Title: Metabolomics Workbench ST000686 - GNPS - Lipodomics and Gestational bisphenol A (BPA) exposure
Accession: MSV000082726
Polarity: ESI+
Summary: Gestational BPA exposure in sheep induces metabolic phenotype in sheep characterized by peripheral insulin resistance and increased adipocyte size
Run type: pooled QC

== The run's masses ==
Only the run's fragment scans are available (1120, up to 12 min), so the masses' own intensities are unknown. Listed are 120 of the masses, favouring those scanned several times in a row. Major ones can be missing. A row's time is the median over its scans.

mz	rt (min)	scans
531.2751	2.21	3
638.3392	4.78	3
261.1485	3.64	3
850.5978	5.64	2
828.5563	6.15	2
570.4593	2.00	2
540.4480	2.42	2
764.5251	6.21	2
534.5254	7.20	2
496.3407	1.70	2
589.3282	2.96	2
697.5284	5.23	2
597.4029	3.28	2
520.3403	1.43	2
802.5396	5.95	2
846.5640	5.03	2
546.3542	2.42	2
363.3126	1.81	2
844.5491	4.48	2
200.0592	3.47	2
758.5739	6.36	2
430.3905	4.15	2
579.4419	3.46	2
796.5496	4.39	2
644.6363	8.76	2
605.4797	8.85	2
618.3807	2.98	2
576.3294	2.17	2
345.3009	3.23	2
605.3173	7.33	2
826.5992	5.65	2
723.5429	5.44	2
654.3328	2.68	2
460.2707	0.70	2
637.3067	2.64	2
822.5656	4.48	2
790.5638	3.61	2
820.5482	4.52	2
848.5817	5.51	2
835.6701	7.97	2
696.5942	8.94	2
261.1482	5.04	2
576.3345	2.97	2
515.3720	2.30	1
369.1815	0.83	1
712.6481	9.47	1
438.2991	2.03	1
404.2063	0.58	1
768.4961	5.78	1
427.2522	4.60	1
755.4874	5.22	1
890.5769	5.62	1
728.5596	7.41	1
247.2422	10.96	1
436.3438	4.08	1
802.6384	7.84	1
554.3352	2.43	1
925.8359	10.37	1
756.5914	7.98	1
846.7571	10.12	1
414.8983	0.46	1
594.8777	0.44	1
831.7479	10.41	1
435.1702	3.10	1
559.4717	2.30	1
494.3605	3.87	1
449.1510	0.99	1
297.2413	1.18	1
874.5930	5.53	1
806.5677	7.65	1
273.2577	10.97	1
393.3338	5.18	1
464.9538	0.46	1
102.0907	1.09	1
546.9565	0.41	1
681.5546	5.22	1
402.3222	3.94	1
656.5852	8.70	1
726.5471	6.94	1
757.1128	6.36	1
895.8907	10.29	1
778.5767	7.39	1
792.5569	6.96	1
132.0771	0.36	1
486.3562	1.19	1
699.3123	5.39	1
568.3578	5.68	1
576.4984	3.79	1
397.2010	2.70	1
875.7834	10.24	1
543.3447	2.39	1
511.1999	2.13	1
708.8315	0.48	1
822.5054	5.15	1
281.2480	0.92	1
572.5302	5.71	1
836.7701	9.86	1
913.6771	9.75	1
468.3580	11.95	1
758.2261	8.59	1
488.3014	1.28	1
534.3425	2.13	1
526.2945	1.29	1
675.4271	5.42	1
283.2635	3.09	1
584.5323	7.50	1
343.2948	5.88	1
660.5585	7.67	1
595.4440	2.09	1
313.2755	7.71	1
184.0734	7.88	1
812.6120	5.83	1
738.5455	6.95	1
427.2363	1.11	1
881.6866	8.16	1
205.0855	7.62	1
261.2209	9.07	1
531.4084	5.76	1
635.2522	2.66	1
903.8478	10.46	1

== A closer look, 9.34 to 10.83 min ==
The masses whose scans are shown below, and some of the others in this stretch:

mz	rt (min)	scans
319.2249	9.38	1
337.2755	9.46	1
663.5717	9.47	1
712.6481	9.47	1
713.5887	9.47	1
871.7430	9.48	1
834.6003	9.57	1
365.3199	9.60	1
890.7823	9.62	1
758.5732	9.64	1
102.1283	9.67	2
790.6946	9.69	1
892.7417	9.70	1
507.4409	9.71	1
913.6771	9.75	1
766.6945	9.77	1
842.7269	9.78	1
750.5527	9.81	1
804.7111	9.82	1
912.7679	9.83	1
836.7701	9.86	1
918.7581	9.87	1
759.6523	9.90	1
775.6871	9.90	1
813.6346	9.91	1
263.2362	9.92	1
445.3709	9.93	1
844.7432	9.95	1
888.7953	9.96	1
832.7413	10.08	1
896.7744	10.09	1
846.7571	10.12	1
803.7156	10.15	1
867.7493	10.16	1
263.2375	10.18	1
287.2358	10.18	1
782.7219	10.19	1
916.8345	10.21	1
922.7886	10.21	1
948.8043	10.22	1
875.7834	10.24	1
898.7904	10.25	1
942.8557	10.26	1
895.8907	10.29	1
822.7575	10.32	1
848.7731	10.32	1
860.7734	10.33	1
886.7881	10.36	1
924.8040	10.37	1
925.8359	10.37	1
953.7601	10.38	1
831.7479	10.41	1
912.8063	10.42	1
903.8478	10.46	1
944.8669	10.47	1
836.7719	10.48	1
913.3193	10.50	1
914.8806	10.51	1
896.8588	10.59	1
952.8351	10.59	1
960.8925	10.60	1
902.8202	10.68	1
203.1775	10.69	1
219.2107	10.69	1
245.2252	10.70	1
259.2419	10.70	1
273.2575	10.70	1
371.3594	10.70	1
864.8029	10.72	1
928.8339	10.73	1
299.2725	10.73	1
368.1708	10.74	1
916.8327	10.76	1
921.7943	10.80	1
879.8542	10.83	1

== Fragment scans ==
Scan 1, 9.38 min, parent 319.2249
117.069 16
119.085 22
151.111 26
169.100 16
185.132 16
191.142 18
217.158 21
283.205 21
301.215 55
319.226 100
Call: Small ions: 117.069 C9H9+. No confident formula. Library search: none.

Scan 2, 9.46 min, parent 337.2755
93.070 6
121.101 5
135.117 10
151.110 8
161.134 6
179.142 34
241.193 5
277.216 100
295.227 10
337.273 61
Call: Likely the lipid FA 21:3;O (C21H36O3, [M+H]+).
Peaks: 337.273 precursor; 295.227 C18H31O3+ loss of C3H6; 277.216 C18H29O2+ loss of C3H8O; 241.193 C18H25+; 179.142 C12H19O+; 151.110 C10H15O+; 135.117 C10H15+; 121.101 C9H13+; 93.070 C7H9+

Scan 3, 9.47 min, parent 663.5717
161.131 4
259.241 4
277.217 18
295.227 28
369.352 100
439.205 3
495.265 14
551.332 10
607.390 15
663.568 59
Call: C45H75O3+; most likely C45H74O3 as [M+H]+. No structure assigned. Likely class: Steroids and steroid derivatives.
Peaks: 663.568 precursor; 369.352 C27H45+; 295.227 C18H31O3+; 277.217 C18H29O2+; 259.241 C19H31+
Chance of each structure for C45H74O3 [M+H]+: CCCCCc1oc(CCCCCCC(=O)OC2CCC3(C)C(=CCC4C3CCC3(C)C(C(C)CCCC(C)C)CCC43)C2)c(C)c1C 0.14; something else 0.86

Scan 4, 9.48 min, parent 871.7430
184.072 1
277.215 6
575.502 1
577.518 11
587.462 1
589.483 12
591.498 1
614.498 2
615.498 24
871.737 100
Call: Best ion formula, uncertain: C55H99O7+.
Peaks: 871.737 precursor; 615.498 C39H67O5+; 589.483 C37H65O5+; 577.518 C37H69O4+; 277.215 C18H29O2+

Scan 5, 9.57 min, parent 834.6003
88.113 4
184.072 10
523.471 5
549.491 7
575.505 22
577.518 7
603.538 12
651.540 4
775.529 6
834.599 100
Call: Best ion formula, uncertain: C48H85NO8P+. A better scan would help confirm this.
Peaks: 834.599 precursor; 775.529 C45H76O8P+ loss of C3H9N; 577.518 C37H69O4+; 549.491 C38H63NO+•; 523.471 C33H63O4+; 184.072 C5H15NO4P+; 88.113 C5H14N+

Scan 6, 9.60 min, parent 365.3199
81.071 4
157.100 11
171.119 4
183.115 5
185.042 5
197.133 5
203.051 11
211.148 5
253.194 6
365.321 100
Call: Small ions: 81.071 C6H9+. No confident formula. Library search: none.

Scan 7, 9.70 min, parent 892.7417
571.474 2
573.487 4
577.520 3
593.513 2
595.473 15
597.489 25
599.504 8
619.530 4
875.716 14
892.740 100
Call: Lipid: TG 54:8 (C57H94O6, [M+NH4]+).
Peaks: 892.740 precursor; 875.716 C57H95O6+ loss of NH3; 619.530 C39H71O5+; 599.504 C39H67O4+; 597.489 C39H65O4+; 595.473 C39H63O4+; 593.513 C37H69O5+; 577.520 C37H69O4+; 573.487 C37H65O4+

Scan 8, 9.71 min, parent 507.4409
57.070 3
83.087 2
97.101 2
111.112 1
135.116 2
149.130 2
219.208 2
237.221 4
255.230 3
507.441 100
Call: Small ions: 135.116 C10H15+, 97.101 C7H13+, 57.070 C4H9+. No confident formula. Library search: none.

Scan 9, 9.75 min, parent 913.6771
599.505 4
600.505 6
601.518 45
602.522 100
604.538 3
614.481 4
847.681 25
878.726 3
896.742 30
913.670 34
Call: Elutes with scan 7, and the two masses fit one molecule, C57H94O6, as [M+NH4]+ there and [M+K]+ here. So this ion is probably C57H94KO6+.
Peaks: 913.670 precursor; 847.681 C55H91O6+ loss of C2H3K; 602.522 C39H70O4+•; 601.518 C39H69O4+

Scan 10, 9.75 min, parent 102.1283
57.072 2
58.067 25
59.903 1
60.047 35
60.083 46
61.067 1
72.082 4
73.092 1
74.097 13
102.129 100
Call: Best ion formula, uncertain: C6H16N+.

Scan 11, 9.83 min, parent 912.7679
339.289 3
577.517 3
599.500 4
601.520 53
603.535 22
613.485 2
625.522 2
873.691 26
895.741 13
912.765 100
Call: Best ion formula, uncertain: C57H102NO7+.
Peaks: 912.765 precursor; 895.741 C57H99O7+ loss of NH3; 625.522 C41H69O4+; 613.485 C39H65O5+; 603.535 C39H71O4+; 601.520 C39H69O4+; 599.500 C39H67O4+; 577.517 C37H69O4+; 339.289 C21H39O3+

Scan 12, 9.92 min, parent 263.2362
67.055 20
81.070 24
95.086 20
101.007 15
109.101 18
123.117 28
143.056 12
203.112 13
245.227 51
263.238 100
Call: C18H31O+; most likely C18H32O2 as [M+H-H2O]+. No structure assigned. Likely class: Fatty Acyls.
Peaks: 263.238 precursor; 245.227 C18H29+ loss of H2O; 123.117 C9H15+; 109.101 C8H13+; 95.086 C7H11+; 81.070 C6H9+

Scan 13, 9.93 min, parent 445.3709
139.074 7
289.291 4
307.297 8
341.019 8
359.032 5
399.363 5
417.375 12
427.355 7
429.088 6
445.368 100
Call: Likely siloxane background ion. A better scan would help confirm this.

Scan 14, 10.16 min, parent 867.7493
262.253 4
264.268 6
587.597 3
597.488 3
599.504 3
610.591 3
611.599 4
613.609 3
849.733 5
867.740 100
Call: Best ion formula, uncertain: C56H99O6+. Another ion of the same compound would help confirm this.
Peaks: 867.740 precursor; 849.733 C56H97O5+ loss of H2O; 613.609 C39H81O4+; 611.599 C39H79O4+; 599.504 C39H67O4+; 597.488 C39H65O4+

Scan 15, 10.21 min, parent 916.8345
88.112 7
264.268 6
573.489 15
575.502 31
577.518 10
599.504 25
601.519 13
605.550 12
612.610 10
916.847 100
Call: Best ion formula, uncertain: C58H110NO6+.
Peaks: 612.610 C42H78NO+; 605.550 C39H73O4+; 601.519 C39H69O4+; 577.518 C37H69O4+; 575.502 C37H67O4+; 573.489 C37H65O4+; 264.268 C18H34N+

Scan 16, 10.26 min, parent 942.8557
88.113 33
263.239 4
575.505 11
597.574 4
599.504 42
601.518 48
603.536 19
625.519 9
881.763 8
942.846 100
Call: Best ion formula, uncertain: C60H112NO6+.
Peaks: 942.846 precursor; 603.536 C39H71O4+; 601.518 C39H69O4+; 599.504 C39H67O4+; 575.505 C37H67O4+

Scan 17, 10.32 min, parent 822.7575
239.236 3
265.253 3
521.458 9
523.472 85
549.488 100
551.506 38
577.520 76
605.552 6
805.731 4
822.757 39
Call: triacylglycerol; TG 48:1; C51H96O6; [M+NH4]+.
Peaks: 822.757 precursor; 605.552 C39H73O4+; 577.520 C37H69O4+; 551.506 C35H67O4+; 549.488 C35H65O4+; 523.472 C33H63O4+; 521.458 C33H61O4+

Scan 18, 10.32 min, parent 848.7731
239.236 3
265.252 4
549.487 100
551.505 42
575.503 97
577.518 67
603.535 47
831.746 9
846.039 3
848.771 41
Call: Lipid: TG 50:2 (C53H98O6, [M+NH4]+).
Peaks: 848.771 precursor; 831.746 C53H99O6+ loss of NH3; 603.535 C39H71O4+; 577.518 C37H69O4+; 575.503 C37H67O4+; 551.505 C35H67O4+; 549.487 C35H65O4+; 265.252 C18H33O+

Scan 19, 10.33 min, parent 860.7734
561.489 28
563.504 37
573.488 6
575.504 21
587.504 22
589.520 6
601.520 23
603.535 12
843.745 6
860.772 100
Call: [M+NH4]+ of TG 51:3, C54H98O6 (rule-based lipid annotation).
Peaks: 860.772 precursor; 843.745 C54H99O6+ loss of NH3; 603.535 C39H71O4+; 601.520 C39H69O4+; 589.520 C38H69O4+; 587.504 C38H67O4+; 575.504 C37H67O4+; 573.488 C37H65O4+; 563.504 C36H67O4+; 561.489 C36H65O4+

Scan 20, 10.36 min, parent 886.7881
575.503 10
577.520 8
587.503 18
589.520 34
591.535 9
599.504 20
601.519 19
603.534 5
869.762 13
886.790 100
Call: triacylglycerol; TG 53:4; C56H100O6; [M+NH4]+.
Peaks: 886.790 precursor; 869.762 C56H101O6+ loss of NH3; 603.534 C39H71O4+; 601.519 C39H69O4+; 599.504 C39H67O4+; 591.535 C38H71O4+; 589.520 C38H69O4+; 587.503 C38H67O4+; 577.520 C37H69O4+; 575.503 C37H67O4+

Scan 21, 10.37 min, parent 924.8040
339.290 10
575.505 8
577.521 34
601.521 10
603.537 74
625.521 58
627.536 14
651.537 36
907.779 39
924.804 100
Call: The ion is C59H106NO6+. Likely class: Glycerolipids.
Peaks: 924.804 precursor; 907.779 C59H103O6+ loss of NH3; 651.537 C43H71O4+; 627.536 C41H71O4+; 625.521 C41H69O4+; 601.521 C39H69O4+; 339.290 C21H39O3+

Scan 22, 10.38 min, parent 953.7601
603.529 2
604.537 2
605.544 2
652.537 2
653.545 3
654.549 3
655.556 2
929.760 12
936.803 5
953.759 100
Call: Best ion formula, uncertain: C61H102NaO6+.
Peaks: 953.759 precursor; 605.544 C37H74NaO4+

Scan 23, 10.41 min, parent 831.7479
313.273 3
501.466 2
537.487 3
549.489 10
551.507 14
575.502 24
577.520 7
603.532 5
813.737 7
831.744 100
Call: C53H99O6+; most likely C53H98O6 as [M+H]+. No structure assigned. Likely class: Glycerolipids.
Peaks: 831.744 precursor; 603.532 C39H71O4+; 577.520 C37H69O4+; 575.502 C37H67O4+; 549.489 C35H65O4+; 537.487 C34H65O4+; 501.466 C34H61O2+; 313.273 C19H37O3+

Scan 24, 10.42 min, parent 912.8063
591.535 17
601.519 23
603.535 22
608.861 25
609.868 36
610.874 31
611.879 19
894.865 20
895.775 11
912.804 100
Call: triacylglycerol; TG 55:5; C58H102O6; [M+NH4]+.
Peaks: 912.804 precursor; 895.775 C58H103O6+ loss of NH3; 603.535 C39H71O4+; 601.519 C39H69O4+; 591.535 C38H71O4+

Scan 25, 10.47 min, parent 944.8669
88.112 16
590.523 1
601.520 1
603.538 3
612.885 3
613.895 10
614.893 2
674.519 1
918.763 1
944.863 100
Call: Best ion formula, uncertain: C60H114NO6+. A better scan would help confirm this.
Peaks: 944.863 precursor; 601.520 C39H69O4+

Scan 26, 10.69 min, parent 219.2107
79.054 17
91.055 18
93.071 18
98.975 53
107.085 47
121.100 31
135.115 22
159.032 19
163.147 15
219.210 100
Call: Best ion formula, uncertain: C16H27+.
Peaks: 219.210 precursor; 163.147 C12H19+ loss of C4H8; 135.115 C10H15+ loss of C6H12; 121.100 C9H13+ loss of C7H14; 107.085 C8H11+; 91.055 C7H7+; 79.054 C6H7+

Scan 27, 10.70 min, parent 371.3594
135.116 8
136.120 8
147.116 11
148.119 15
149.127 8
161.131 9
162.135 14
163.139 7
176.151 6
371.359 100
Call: Small ions: 147.116 C11H15+. No confident formula. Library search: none.

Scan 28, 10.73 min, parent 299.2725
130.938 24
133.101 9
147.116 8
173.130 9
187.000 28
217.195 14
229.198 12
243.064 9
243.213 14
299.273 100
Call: Small ions: 147.116 C11H15+, 133.101 C10H13+. No confident formula. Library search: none.

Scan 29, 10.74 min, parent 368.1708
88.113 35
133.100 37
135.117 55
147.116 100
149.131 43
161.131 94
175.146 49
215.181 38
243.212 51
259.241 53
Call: Small ions: 135.117 C10H15+, 88.113 C5H14N+. No confident formula. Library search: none.

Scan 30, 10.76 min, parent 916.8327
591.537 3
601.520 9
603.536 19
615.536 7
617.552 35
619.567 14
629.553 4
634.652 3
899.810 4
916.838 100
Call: Level 3: TG 55:3 | C58H106O6 | [M+NH4]+.
Peaks: 916.838 precursor; 899.810 C58H107O6+ loss of NH3; 634.652 C42H84NO2+; 629.553 C41H73O4+; 619.567 C40H75O4+; 617.552 C40H73O4+; 615.536 C40H71O4+; 603.536 C39H71O4+; 601.520 C39H69O4+; 591.537 C38H71O4+

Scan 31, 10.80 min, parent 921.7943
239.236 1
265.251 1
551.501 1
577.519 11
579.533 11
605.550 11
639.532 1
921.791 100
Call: Elutes with scan 30, and together they fit one molecule, C58H106O6, as [M+NH4]+ there and [M+Na]+ here. That would make the ion C58H106NaO6+.
Peaks: 921.791 precursor; 239.236 C16H31O+

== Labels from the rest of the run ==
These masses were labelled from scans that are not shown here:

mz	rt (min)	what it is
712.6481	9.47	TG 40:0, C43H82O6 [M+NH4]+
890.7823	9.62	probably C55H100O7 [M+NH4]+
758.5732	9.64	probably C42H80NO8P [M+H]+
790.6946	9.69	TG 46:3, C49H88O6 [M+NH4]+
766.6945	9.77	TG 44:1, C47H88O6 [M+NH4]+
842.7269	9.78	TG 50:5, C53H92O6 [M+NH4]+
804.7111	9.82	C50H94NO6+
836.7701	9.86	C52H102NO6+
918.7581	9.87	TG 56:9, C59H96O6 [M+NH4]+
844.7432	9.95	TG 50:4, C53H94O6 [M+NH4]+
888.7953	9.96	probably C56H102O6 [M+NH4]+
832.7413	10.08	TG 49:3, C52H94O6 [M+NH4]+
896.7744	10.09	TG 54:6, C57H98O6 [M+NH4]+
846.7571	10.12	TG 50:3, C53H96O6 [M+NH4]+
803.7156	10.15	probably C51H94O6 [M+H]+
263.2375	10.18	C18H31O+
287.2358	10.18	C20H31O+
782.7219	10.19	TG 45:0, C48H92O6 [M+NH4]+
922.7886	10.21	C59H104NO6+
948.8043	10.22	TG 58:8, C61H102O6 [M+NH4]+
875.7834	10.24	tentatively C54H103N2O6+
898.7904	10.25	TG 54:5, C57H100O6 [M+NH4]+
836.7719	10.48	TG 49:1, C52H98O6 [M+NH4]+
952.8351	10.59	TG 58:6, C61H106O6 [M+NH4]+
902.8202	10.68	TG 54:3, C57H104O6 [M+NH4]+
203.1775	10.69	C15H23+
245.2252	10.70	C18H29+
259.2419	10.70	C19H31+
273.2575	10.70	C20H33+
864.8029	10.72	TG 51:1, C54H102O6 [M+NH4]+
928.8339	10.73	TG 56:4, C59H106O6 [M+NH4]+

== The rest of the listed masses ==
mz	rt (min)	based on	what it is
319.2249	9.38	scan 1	unassigned
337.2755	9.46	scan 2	likely FA 21:3;O, C21H36O3 [M+H]+
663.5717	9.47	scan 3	probably C45H74O3 [M+H]+
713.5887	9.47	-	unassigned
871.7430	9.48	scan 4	tentatively C55H99O7+
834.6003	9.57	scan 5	tentatively C48H85NO8P+
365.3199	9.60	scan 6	unassigned
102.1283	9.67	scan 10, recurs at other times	tentatively C6H16N+ (perhaps background, or a peak's tail)
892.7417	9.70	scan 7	TG 54:8, C57H94O6 [M+NH4]+
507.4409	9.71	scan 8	unassigned
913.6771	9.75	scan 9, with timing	probably [M+K]+ of the molecule that gives 892.7417 (TG 54:8)
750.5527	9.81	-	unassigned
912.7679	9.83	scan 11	tentatively C57H102NO7+
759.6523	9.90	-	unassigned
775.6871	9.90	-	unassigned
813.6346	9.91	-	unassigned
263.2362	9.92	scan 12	probably C18H32O2 [M+H-H2O]+
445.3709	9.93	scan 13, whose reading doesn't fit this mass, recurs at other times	unassigned (perhaps background, or a peak's tail)
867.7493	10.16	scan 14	tentatively C56H99O6+
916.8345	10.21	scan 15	tentatively C58H110NO6+
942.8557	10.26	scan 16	tentatively C60H112NO6+
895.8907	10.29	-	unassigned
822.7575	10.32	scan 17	TG 48:1, C51H96O6 [M+NH4]+
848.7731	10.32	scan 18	TG 50:2, C53H98O6 [M+NH4]+
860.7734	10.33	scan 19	TG 51:3, C54H98O6 [M+NH4]+
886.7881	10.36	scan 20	TG 53:4, C56H100O6 [M+NH4]+
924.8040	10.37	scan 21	C59H106NO6+
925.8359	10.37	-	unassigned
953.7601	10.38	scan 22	tentatively C61H102NaO6+
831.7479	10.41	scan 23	probably C53H98O6 [M+H]+
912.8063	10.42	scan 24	TG 55:5, C58H102O6 [M+NH4]+
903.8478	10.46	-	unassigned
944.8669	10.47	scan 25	tentatively C60H114NO6+
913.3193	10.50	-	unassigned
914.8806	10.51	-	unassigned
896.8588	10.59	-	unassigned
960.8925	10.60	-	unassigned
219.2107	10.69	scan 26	tentatively C16H27+
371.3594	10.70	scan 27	unassigned
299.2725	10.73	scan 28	unassigned
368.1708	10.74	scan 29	unassigned
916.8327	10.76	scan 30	TG 55:3, C58H106O6 [M+NH4]+
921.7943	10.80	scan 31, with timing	probably [M+Na]+ of the molecule that gives 916.8327 (TG 55:3)
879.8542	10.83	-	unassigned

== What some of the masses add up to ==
- At 9.70 min, 2 masses probably come from one molecule, TG 54:8 (C57H94O6): 892.7417 [M+NH4]+ and 913.6771 [M+K]+.
- At 10.76 min, 2 masses probably come from one molecule, TG 55:3 (C58H106O6): 916.8327 [M+NH4]+ and 921.7943 [M+Na]+.